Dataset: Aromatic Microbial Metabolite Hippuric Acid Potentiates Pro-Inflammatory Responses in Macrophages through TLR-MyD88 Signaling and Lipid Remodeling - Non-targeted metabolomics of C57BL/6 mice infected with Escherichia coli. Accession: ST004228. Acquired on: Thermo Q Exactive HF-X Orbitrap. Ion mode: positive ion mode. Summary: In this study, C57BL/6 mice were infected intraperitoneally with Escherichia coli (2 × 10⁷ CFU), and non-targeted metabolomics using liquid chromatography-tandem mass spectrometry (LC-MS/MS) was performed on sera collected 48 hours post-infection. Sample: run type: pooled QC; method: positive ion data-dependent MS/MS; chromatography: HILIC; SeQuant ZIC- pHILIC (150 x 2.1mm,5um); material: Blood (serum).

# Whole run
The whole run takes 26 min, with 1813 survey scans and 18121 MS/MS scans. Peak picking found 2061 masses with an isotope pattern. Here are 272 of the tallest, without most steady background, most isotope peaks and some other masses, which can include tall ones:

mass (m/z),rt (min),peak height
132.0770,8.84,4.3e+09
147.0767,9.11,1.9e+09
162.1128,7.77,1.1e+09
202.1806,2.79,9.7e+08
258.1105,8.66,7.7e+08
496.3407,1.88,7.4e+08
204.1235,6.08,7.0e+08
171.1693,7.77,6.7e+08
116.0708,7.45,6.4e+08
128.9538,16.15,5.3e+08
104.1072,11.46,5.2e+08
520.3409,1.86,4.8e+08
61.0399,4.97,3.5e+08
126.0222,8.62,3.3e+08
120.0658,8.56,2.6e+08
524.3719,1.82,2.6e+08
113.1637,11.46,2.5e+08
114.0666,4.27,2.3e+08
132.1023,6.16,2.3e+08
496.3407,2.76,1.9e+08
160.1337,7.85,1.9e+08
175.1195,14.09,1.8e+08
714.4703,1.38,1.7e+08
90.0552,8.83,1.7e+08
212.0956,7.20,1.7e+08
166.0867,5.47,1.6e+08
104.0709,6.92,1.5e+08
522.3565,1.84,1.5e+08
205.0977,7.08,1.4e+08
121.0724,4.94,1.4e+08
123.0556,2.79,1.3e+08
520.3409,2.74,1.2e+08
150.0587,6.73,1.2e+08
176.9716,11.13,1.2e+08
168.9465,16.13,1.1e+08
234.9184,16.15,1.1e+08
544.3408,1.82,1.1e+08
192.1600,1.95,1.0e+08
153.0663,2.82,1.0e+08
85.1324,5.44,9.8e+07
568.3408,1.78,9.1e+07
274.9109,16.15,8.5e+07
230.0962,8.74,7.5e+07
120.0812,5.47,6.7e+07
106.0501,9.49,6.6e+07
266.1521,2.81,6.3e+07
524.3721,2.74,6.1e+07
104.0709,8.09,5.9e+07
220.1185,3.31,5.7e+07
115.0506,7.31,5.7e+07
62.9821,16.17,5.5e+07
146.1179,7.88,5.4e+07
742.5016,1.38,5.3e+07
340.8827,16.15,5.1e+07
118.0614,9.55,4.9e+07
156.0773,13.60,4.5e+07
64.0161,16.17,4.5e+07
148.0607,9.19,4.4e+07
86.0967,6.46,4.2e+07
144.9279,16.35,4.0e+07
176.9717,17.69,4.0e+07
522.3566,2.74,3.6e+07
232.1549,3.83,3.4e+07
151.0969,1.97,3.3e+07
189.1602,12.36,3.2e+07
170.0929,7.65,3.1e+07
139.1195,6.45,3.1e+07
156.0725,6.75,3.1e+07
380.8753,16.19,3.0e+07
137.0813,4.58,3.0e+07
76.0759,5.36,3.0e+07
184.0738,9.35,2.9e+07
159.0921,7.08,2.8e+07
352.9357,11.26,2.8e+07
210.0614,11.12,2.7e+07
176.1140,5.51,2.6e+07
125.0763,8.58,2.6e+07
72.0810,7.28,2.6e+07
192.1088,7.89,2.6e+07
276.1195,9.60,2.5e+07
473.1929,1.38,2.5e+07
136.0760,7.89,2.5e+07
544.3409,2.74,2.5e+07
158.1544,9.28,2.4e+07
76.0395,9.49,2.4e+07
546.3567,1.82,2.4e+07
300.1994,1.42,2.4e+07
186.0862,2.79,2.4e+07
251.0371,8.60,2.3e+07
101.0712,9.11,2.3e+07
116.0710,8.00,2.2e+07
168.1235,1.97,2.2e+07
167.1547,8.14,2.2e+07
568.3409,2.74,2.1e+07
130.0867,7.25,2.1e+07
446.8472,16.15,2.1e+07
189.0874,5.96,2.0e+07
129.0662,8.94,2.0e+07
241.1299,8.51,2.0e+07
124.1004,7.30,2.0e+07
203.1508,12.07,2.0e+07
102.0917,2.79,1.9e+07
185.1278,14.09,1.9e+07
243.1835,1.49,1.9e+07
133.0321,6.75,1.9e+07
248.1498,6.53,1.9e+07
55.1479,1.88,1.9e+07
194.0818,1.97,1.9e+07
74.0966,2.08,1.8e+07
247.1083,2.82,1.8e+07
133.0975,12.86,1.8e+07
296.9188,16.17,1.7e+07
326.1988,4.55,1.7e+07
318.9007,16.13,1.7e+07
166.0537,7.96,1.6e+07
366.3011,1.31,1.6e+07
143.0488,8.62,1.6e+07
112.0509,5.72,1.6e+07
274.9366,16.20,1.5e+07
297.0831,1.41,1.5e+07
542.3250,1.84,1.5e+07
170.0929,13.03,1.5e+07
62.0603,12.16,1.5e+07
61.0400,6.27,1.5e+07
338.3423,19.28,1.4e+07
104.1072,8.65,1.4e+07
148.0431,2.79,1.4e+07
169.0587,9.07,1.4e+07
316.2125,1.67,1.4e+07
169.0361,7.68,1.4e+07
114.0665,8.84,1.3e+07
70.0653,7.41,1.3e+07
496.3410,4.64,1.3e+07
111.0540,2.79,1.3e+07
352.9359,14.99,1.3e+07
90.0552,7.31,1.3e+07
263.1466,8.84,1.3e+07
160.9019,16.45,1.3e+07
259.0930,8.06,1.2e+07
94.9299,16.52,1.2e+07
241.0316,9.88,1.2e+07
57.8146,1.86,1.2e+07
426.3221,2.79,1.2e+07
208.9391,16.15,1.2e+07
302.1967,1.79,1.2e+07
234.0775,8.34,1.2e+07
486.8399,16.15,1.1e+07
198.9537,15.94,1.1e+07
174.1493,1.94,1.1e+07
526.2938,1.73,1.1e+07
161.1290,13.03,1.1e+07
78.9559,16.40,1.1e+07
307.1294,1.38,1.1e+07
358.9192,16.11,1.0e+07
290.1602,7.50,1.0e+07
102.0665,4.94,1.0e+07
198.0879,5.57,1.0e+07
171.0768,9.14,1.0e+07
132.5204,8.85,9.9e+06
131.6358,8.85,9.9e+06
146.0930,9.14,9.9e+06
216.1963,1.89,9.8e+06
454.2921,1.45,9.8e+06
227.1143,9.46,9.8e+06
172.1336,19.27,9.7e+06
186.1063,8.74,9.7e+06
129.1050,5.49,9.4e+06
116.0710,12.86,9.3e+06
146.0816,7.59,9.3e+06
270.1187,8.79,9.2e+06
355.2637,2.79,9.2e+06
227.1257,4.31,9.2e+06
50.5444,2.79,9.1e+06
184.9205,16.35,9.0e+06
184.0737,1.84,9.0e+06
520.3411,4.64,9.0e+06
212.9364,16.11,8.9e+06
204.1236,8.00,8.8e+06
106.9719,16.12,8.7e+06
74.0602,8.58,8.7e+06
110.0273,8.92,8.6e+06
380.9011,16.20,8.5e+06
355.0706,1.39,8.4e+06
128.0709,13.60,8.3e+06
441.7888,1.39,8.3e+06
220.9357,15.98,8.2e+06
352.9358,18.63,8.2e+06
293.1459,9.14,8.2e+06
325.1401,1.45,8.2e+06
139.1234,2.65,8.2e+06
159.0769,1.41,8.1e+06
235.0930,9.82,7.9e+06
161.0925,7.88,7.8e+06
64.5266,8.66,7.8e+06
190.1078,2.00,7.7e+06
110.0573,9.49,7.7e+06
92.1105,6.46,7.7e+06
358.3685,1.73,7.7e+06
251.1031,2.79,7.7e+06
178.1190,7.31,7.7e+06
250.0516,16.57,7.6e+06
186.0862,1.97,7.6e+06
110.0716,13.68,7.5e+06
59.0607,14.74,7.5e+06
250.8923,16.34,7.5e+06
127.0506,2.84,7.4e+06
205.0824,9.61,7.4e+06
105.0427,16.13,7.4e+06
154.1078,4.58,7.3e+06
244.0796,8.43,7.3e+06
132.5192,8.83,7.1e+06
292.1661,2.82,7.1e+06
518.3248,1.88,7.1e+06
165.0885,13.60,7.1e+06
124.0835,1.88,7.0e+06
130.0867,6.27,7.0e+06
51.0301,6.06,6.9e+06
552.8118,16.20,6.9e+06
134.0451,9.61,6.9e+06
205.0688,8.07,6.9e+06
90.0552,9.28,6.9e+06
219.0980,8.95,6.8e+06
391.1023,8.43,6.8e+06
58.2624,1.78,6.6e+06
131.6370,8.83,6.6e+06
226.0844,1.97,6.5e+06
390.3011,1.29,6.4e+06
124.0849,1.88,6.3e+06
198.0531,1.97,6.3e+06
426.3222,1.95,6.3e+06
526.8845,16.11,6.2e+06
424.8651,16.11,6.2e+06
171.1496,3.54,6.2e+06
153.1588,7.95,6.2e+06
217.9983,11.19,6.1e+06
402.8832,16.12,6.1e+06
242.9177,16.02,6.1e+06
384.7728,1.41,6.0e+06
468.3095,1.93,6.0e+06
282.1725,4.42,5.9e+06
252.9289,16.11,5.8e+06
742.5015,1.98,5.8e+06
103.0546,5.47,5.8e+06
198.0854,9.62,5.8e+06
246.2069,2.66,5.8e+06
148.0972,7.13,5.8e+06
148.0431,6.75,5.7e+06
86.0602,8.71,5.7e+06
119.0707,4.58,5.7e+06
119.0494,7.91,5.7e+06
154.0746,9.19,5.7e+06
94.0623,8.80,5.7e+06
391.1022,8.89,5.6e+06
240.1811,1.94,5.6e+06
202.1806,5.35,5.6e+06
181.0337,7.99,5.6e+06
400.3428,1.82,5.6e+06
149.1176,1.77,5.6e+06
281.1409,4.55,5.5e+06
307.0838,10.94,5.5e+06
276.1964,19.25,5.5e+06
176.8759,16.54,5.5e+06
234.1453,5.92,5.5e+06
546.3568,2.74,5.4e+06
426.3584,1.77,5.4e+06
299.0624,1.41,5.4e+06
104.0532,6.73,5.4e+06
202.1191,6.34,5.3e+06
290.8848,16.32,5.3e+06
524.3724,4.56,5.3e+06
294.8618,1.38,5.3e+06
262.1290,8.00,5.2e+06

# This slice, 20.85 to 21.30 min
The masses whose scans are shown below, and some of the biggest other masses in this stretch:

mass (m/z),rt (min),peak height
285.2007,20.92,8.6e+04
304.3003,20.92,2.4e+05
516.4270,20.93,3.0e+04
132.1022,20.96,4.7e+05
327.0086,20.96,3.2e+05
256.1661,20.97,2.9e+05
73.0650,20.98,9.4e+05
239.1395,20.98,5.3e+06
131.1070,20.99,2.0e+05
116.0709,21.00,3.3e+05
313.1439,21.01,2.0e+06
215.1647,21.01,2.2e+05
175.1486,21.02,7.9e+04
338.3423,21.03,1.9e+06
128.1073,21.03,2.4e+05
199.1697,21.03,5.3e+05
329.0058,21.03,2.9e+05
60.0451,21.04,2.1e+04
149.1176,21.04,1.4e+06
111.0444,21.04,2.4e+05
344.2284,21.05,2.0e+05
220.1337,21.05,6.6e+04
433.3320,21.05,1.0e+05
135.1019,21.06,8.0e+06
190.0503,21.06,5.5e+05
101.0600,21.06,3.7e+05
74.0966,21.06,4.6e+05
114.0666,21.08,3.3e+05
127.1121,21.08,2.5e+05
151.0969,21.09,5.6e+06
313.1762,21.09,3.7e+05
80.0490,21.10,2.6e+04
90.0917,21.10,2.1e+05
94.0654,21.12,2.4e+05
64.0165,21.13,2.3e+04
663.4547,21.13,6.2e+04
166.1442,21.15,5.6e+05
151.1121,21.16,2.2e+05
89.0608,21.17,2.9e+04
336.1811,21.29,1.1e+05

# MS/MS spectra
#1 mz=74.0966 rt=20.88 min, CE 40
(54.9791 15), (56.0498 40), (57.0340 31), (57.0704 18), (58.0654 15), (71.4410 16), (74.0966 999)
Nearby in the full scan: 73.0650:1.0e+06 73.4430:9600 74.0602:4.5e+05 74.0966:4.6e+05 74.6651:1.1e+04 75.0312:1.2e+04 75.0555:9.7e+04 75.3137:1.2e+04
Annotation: C4H12N+; most likely C4H11N as [M+H]+. No structure assigned. The spectrum may be mixed.

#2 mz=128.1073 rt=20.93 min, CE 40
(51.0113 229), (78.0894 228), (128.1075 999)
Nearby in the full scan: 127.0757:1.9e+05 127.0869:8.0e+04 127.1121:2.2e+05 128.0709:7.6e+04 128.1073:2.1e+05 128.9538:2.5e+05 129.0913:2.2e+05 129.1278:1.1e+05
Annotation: Best ion formula, uncertain: C7H14NO+. Possibly formed in the source.

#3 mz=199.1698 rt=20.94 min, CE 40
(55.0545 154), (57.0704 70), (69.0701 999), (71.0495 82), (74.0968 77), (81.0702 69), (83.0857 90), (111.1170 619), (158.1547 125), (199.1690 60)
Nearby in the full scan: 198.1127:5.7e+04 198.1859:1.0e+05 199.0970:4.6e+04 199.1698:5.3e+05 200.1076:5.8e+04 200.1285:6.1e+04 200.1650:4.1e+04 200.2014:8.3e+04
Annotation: C12H23O2+; most likely C12H22O2 as [M+H]+. No structure assigned. Confidence 0.87.
Annotated peaks:
  199.1690 = C12H23O2+ precursor
  111.1170 = C8H15+ loss of C4H8O2
  83.0857 = C6H11+
  81.0702 = C6H9+
  71.0495 = C4H7O+
  69.0701 = C5H9+
  57.0704 = C4H9+
  55.0545 = C4H7+

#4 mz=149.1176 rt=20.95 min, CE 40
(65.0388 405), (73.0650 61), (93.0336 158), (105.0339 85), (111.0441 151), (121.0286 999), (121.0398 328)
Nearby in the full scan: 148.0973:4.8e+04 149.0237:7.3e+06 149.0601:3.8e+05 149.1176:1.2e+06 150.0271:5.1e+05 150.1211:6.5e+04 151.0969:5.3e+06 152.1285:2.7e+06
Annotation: Best ion formula, uncertain: C7H17O3+. The spectrum may be mixed.

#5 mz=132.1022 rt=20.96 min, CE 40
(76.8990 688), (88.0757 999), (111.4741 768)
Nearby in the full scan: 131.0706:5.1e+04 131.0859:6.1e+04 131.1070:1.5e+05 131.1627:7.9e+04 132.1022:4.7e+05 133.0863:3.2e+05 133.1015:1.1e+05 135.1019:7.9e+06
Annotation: Composition C6H14NO2+; not identified further. This ion alone may not settle the call. Much of the strong signal is not assigned to this ion.

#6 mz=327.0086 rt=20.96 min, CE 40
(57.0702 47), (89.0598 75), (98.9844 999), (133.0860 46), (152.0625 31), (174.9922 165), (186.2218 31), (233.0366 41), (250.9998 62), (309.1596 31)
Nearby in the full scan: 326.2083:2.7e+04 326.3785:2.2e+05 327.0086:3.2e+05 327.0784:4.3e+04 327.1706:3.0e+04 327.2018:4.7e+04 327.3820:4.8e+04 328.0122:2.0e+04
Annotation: Best ion formula, uncertain: C9H19Cl3O4P+. Confidence 0.88. Likely class: Organic phosphoric acids and derivatives.
Annotated peaks:
  250.9998 = C6H14Cl2O4P+ loss of C3H5Cl
  57.0702 = C4H9+

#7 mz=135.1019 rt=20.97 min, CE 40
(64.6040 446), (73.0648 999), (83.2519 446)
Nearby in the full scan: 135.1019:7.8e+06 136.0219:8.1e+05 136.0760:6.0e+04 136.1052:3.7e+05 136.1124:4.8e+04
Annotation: Composition C6H15O3+; not identified further. This ion alone may not settle the call. Confidence 0.97.
Annotated peaks:
  73.0648 = C4H9O+ loss of C2H6O2

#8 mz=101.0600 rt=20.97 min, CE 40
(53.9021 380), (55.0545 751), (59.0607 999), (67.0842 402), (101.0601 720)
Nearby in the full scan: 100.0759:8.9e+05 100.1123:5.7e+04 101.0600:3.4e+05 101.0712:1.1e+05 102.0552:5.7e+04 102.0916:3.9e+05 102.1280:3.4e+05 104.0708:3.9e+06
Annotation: Composition C5H9O2+; not identified further.

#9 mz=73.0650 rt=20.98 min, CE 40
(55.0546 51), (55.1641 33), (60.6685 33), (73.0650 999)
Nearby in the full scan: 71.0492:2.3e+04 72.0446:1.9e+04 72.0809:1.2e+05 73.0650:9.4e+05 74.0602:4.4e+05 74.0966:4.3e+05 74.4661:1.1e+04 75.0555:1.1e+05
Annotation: Composition C4H9O+; not identified further. Possibly formed in the source.

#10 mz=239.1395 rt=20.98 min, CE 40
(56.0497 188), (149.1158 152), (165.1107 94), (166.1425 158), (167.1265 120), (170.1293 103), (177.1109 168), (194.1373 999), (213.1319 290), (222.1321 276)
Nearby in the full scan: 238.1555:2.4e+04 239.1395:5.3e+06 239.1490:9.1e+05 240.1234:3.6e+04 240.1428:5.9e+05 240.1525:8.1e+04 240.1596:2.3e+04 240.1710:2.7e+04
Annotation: Best ion formula, uncertain: C12H19N2O3+. This ion alone may not settle the call. Much of the strong signal is not assigned to this ion.

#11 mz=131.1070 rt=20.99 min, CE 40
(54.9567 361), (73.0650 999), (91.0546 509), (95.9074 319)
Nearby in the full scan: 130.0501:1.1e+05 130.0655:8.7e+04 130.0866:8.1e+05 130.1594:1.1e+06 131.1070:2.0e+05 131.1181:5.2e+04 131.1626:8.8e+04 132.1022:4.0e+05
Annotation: C7H15O2+; most likely C7H14O2 as [M+H]+. No structure assigned. The spectrum may be mixed.

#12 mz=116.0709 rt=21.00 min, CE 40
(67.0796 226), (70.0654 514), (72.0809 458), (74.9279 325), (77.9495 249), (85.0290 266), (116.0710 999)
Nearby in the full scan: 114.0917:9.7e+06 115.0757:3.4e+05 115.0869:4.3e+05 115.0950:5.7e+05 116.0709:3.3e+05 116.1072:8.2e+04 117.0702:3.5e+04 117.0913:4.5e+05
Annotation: C5H10NO2+; most likely C5H9NO2 as [M+H]+. No structure assigned. Confidence 0.74.
Annotated peaks:
  116.0710 = C5H10NO2+ precursor
  85.0290 = C4H5O2+ loss of CH5N
  72.0809 = C4H10N+ loss of CO2
  70.0654 = C4H8N+ loss of CH2O2
Ranked candidates for C5H9NO2 [M+H]+:
  Proline, O=C(O)C1CCCN1: 0.35
  3-amino-4,4-dimethyloxetan-2-one, CC1(C)OC(=O)C1N: 0.07
  3-amino-5-methyloxolan-2-one, CC1CC(N)C(=O)O1: 0.05
  something else: 0.53

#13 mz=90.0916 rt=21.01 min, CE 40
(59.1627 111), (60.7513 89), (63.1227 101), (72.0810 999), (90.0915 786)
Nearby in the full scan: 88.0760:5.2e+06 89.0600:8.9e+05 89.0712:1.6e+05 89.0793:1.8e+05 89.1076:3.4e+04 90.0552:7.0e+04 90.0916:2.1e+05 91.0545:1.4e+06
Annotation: Likely Dimethylethanolamine, CN(C)CCO (C4H11NO, [M+H]+). Confidence 0.76. Likely class: Organonitrogen compounds. A better scan would help confirm this.
Annotated peaks:
  90.0915 = C4H12NO+ precursor
  72.0810 = C4H10N+ loss of H2O
Ranked candidates for C4H11NO [M+H]+:
  Dimethylethanolamine, CN(C)CCO: 0.76
  something else: 0.24

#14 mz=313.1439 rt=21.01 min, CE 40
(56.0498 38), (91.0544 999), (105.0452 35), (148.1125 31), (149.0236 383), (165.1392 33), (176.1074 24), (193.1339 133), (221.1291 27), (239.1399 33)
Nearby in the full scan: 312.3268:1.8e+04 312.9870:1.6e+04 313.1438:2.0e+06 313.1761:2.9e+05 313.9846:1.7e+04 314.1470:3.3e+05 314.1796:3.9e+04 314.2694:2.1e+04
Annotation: [M+H]+ of C19H20O4; probably Benzyl butyl phthalate, CCCCOC(=O)c1ccccc1C(=O)OCc1ccccc1 or a near isomer. Confidence 0.85. Likely class: Benzene and substituted derivatives.
Annotated peaks:
  149.0236 = C8H5O3+
  91.0544 = C7H7+

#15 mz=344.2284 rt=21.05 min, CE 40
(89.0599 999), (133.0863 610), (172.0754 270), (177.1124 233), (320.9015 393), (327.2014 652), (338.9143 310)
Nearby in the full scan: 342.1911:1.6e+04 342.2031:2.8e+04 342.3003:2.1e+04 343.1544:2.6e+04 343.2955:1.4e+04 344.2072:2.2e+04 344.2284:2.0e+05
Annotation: heptaethylene glycol, OCCOCCOCCOCCOCCOCCOCCO or a close isomer (C14H30O8, [M+NH4]+). Confidence 0.93. Likely class: Organooxygen compounds.
Annotated peaks:
  327.2014 = C14H31O8+ loss of NH3
  177.1124 = C8H17O4+
  133.0863 = C6H13O3+
  89.0599 = C4H9O2+
Ranked candidates for C14H30O8 [M+NH4]+:
  heptaethylene glycol, OCCOCCOCCOCCOCCOCCOCCO: 0.50
  something else: 0.50

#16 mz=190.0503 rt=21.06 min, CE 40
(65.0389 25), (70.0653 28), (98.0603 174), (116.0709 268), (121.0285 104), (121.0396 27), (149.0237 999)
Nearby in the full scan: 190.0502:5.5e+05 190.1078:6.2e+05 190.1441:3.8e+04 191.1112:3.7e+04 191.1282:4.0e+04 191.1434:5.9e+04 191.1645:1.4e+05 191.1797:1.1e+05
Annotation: Best ion formula, uncertain: C10H8NO3+. Confidence 0.86. The spectrum may be mixed.
Annotated peaks:
  149.0237 = C8H5O3+ loss of C2H3N
  121.0285 = C7H5O2+ loss of C3H3NO

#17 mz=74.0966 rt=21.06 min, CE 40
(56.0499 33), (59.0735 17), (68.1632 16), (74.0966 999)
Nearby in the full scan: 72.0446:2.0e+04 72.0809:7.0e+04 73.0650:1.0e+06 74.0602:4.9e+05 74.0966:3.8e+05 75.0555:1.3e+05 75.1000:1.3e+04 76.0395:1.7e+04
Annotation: Composition C4H12N+; not identified further. A better scan would help confirm this. The spectrum may be mixed.

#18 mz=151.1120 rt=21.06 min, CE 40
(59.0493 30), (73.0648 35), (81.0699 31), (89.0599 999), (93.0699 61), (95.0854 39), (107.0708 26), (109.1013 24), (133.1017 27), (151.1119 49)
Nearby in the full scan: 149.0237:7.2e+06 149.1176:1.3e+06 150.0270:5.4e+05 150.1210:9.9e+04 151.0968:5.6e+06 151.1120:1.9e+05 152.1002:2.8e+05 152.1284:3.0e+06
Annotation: Composition C10H15O+; not identified further. Much of the strong signal is not assigned to this ion. The spectrum may be mixed.

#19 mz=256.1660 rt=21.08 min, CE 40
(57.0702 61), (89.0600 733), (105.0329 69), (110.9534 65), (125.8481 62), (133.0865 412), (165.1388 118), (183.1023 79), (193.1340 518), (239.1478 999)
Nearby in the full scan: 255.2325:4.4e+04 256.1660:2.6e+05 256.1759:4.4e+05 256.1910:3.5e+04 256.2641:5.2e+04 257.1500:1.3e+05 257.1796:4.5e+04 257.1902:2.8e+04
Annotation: Best ion formula, uncertain: C12H22N3O3+. This spectrum alone may not be enough to confirm it. Confidence 0.68. The spectrum may be mixed.
Annotated peaks:
  193.1340 = C11H17N2O+ loss of CH5NO2
  183.1023 = C10H15O3+ loss of C2H7N3
  165.1388 = C10H17N2+ loss of C2H5NO3
  105.0329 = C7H5O+
  57.0702 = C4H9+

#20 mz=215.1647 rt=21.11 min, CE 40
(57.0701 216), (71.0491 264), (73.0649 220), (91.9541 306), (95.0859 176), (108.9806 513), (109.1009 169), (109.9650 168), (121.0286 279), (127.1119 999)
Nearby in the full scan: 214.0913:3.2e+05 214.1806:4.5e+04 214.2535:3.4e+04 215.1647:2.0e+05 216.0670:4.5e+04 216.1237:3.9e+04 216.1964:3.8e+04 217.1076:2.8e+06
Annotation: C12H23O3+; most likely C12H22O3 as [M+H]+. No structure assigned. Confidence 0.79.
Annotated peaks:
  127.1119 = C8H15O+ loss of C4H8O2
  109.1009 = C8H13+
  95.0859 = C7H11+
  73.0649 = C4H9O+
  71.0491 = C4H7O+
  57.0701 = C4H9+
Ranked candidates for C12H22O3 [M+H]+:
  CCCCCCCC(=O)OCC=CCO (in silico): 0.11
  something else: 0.89

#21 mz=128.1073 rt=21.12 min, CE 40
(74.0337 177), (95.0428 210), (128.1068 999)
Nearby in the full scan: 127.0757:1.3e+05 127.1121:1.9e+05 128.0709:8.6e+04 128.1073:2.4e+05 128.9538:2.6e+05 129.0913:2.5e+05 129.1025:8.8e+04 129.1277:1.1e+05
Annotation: Best ion formula, uncertain: C7H14NO+. This ion alone may not settle the call.

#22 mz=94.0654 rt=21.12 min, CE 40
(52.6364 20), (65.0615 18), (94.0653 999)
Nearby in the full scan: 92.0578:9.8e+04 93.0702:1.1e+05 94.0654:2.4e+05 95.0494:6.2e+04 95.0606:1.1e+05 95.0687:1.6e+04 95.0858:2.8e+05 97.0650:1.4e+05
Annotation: Best ion formula, uncertain: C6H8N+. Possibly formed in the source.

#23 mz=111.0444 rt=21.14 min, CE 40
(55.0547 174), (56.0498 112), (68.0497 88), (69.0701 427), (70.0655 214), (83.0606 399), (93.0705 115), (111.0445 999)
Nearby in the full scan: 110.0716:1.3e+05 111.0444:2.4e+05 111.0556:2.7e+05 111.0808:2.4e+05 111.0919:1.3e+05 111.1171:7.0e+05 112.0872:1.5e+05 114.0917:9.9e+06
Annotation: Fragments with one fitting formula: 55.0547 C4H7+. The spectrum may be mixed.

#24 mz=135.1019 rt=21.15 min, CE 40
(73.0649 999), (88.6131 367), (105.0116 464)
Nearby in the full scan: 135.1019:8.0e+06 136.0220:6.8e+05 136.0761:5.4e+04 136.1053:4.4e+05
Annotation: Composition C6H15O3+; not identified further. This ion alone may not settle the call. Confidence 0.97.
Annotated peaks:
  73.0649 = C4H9O+ loss of C2H6O2

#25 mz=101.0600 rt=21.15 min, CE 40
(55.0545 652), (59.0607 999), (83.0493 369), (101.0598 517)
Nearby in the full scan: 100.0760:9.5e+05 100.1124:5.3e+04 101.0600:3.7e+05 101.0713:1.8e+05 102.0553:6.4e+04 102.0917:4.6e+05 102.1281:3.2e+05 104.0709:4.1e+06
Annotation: Composition C5H9O2+; not identified further. Confidence 1.00.
Annotated peaks:
  101.0598 = C5H9O2+ precursor
  83.0493 = C5H7O+ loss of H2O
  55.0545 = C4H7+ loss of CH2O2
Ranked candidates for C5H8O2 [M+H]+:
  5-valerolactone, O=C1CCCCO1: 0.08
  3,3-Dimethylacrylic acid, CC(C)=CC(=O)O: 0.08
  Acetylacetone, CC(=O)CC(C)=O: 0.08
  Tiglic acid, CC=C(C)C(=O)O: 0.08
  pent-2-enoic acid, CCC=CC(=O)O: 0.05
  something else: 0.63

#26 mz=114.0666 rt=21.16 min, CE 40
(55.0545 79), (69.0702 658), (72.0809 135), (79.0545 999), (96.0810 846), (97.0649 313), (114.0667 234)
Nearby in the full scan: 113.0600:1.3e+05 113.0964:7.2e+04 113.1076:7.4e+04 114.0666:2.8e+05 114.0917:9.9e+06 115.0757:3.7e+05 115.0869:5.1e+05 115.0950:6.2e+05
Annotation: Composition C4H8N3O+; not identified further. A better scan would help confirm this. The spectrum may be mixed.

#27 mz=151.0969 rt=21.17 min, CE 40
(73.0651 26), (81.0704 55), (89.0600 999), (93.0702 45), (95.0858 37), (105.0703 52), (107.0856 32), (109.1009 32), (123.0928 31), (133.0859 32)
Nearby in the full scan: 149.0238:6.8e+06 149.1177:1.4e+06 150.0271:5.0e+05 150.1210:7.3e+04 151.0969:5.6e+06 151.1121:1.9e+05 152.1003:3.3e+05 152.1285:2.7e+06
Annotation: [M+H]+ of C6H14O4; a weak lead is Triethylene glycol, OCCOCCOCCO or something close to it. Confidence 0.52.
Annotated peaks:
  89.0600 = C4H9O2+ loss of C2H6O2
Ranked candidates for C6H14O4 [M+H]+:
  Triethylene glycol, OCCOCCOCCO: 0.45
  something else: 0.55

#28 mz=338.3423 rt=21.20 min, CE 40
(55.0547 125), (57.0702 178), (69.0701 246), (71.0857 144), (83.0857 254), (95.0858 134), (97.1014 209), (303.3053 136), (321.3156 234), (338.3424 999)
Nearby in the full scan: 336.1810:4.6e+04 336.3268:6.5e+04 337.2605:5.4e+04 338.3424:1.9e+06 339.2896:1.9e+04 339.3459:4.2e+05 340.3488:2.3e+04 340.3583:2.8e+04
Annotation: C22H44NO+; most likely C22H43NO as [M+H]+. No structure assigned. Confidence 0.94. Likely class: Fatty Acyls.
Annotated peaks:
  338.3424 = C22H44NO+ precursor
  321.3156 = C22H41O+ loss of NH3
  303.3053 = C22H39+ loss of H2O + NH3
  97.1014 = C7H13+
  95.0858 = C7H11+
  83.0857 = C6H11+
  71.0857 = C5H11+
  69.0701 = C5H9+
  57.0702 = C4H9+
  55.0547 = C4H7+

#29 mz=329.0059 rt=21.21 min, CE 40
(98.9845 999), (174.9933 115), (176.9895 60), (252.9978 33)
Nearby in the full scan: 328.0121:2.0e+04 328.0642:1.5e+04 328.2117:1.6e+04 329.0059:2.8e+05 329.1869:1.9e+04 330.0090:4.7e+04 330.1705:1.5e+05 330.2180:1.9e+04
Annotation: Best ion formula, uncertain: C9H19Cl3O4P+. Confidence 0.86. Likely class: Organic phosphoric acids and derivatives. What was isolated is the M+2 isotope of that ion.

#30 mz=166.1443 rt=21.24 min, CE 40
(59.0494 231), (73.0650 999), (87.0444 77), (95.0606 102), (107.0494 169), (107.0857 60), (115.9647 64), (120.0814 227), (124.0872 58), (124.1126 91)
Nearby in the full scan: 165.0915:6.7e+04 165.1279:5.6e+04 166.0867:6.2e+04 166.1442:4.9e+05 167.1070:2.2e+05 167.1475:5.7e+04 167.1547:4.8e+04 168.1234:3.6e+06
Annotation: C7H20NO3+; most likely C7H16O3 as [M+NH4]+. No structure assigned. Confidence 0.93.
Annotated peaks:
  87.0444 = C4H7O2+
  73.0650 = C4H9O+
  59.0494 = C3H7O+
Ranked candidates for C7H16O3 [M+NH4]+:
  1-(1-methoxypropan-2-yloxy)propan-2-ol, COCC(C)OCC(C)O: 0.14
  1-(2-methoxypropoxy)propan-2-ol, COC(C)COCC(C)O: 0.04
  2-(1-methoxypropan-2-yloxy)propan-1-ol, COCC(C)OC(C)CO: 0.04
  1-ethoxy-2-(2-methoxyethoxy)ethane, CCOCCOCCOC: 0.03
  something else: 0.75

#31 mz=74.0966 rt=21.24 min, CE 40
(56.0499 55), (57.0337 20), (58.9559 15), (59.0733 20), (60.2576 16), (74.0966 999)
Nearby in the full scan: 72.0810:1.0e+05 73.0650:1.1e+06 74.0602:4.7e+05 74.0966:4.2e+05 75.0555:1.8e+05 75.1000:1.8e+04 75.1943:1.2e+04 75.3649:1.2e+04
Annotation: C4H12N+; most likely C4H11N as [M+H]+. No structure assigned. The spectrum may be mixed.

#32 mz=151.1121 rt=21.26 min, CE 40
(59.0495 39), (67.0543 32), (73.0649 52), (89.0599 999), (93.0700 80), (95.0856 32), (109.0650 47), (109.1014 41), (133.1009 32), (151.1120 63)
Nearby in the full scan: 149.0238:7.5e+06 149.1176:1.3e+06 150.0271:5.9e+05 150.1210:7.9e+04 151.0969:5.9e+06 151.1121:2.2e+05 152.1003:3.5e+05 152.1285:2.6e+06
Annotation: Composition C10H15O+; not identified further. Much of the strong signal is not assigned to this ion. The spectrum may be mixed.

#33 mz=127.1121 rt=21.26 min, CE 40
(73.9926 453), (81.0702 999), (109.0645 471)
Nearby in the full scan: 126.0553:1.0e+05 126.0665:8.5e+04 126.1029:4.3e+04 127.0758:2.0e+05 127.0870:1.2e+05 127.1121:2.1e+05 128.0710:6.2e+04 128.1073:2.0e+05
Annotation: Composition C8H15O+; not identified further. Confidence 0.98.
Annotated peaks:
  81.0702 = C6H9+ loss of C2H6O
Ranked candidates for C8H14O [M+H]+:
  3-ethoxy-1-methylcyclopentene, CCOC1C=C(C)CC1: 0.08
  1-but-2-en-2-yloxybut-2-ene, CC=CCOC(C)=CC: 0.04
  something else: 0.88

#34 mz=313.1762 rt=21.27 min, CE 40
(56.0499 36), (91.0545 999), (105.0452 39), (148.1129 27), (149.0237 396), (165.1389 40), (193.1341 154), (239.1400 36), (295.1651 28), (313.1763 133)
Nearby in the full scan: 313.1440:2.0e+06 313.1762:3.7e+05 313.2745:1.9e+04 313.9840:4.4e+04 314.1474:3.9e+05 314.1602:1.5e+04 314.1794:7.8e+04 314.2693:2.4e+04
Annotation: Tentative formulas, best first: C15H25N2O5+, score 0.95. If right, neutral C15H24N2O5, [M+H]+. If C15H25N2O5+: peaks explained: 193.1341 C11H17N2O+, 165.1389 C10H17N2+, 149.0237 C8H5O3+, 91.0545 C7H7+. The spectrum may be mixed.

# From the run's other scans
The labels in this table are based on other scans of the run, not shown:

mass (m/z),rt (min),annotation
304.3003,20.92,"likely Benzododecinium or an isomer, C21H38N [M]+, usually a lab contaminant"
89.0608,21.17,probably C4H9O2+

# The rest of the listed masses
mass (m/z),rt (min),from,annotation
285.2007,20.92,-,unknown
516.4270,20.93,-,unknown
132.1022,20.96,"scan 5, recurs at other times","probably C6H14NO2+ (the spectrum may be mixed) (perhaps background, or a peak's tail)"
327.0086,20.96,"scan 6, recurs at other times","tentatively C9H19Cl3O4P+ (perhaps background, or a peak's tail)"
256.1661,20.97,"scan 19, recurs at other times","tentatively C12H22N3O3+ (the spectrum may be mixed) (perhaps background, or a peak's tail)"
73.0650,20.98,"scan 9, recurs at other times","probably C4H9O+ (perhaps background, or a peak's tail)"
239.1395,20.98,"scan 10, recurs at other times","tentatively C12H19N2O3+ (the spectrum may be mixed) (perhaps background, or a peak's tail)"
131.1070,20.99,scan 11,probably C7H14O2 [M+H]+ (the spectrum may be mixed)
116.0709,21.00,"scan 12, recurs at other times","probably C5H9NO2 [M+H]+ (perhaps background, or a peak's tail)"
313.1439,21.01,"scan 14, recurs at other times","likely Benzyl butyl phthalate or an isomer, C19H20O4 [M+H]+, usually a lab contaminant (perhaps background, or a peak's tail)"
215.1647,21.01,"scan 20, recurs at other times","probably C12H22O3 [M+H]+ (perhaps background, or a peak's tail)"
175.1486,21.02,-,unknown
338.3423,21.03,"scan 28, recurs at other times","probably C22H43NO [M+H]+ (perhaps background, or a peak's tail)"
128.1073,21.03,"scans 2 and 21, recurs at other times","tentatively C7H14NO+ (perhaps background, or a peak's tail)"
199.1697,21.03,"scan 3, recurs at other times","probably C12H22O2 [M+H]+ (perhaps background, or a peak's tail)"
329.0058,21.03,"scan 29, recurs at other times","perhaps an isotope peak of C9H19Cl3O4P+ (perhaps background, or a peak's tail)"
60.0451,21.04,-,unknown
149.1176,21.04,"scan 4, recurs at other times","tentatively C7H17O3+ (the spectrum may be mixed) (perhaps background, or a peak's tail)"
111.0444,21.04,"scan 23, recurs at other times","unknown (perhaps background, or a peak's tail)"
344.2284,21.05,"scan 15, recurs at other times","heptaethylene glycol or an isomer, C14H30O8 [M+NH4]+, usually a lab contaminant (perhaps background, or a peak's tail)"
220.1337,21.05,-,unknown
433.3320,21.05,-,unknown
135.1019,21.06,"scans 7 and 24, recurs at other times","probably C6H15O3+ (perhaps background, or a peak's tail)"
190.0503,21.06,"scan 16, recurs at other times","tentatively C10H8NO3+ (the spectrum may be mixed) (perhaps background, or a peak's tail)"
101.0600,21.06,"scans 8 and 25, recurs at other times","probably C5H9O2+ (perhaps background, or a peak's tail)"
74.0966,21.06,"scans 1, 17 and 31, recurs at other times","probably C4H11N [M+H]+ (the spectrum may be mixed) (perhaps background, or a peak's tail)"
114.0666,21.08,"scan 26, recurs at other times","probably C4H8N3O+ (the spectrum may be mixed) (perhaps background, or a peak's tail)"
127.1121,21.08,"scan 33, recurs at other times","C8H15O+ (perhaps background, or a peak's tail)"
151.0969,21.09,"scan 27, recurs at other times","tentatively Triethylene glycol or an isomer, C6H14O4 [M+H]+, usually a lab contaminant (perhaps background, or a peak's tail)"
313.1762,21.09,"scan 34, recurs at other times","unknown (perhaps background, or a peak's tail)"
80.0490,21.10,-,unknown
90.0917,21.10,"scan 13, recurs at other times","likely Dimethylethanolamine, C4H11NO [M+H]+ (perhaps background, or a peak's tail)"
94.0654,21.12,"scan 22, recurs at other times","tentatively C6H8N+ (perhaps background, or a peak's tail)"
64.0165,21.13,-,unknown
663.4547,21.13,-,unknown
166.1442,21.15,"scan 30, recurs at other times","probably C7H16O3 [M+NH4]+ (perhaps background, or a peak's tail)"
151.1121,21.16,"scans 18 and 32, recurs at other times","probably C10H15O+ (the spectrum may be mixed) (perhaps background, or a peak's tail)"
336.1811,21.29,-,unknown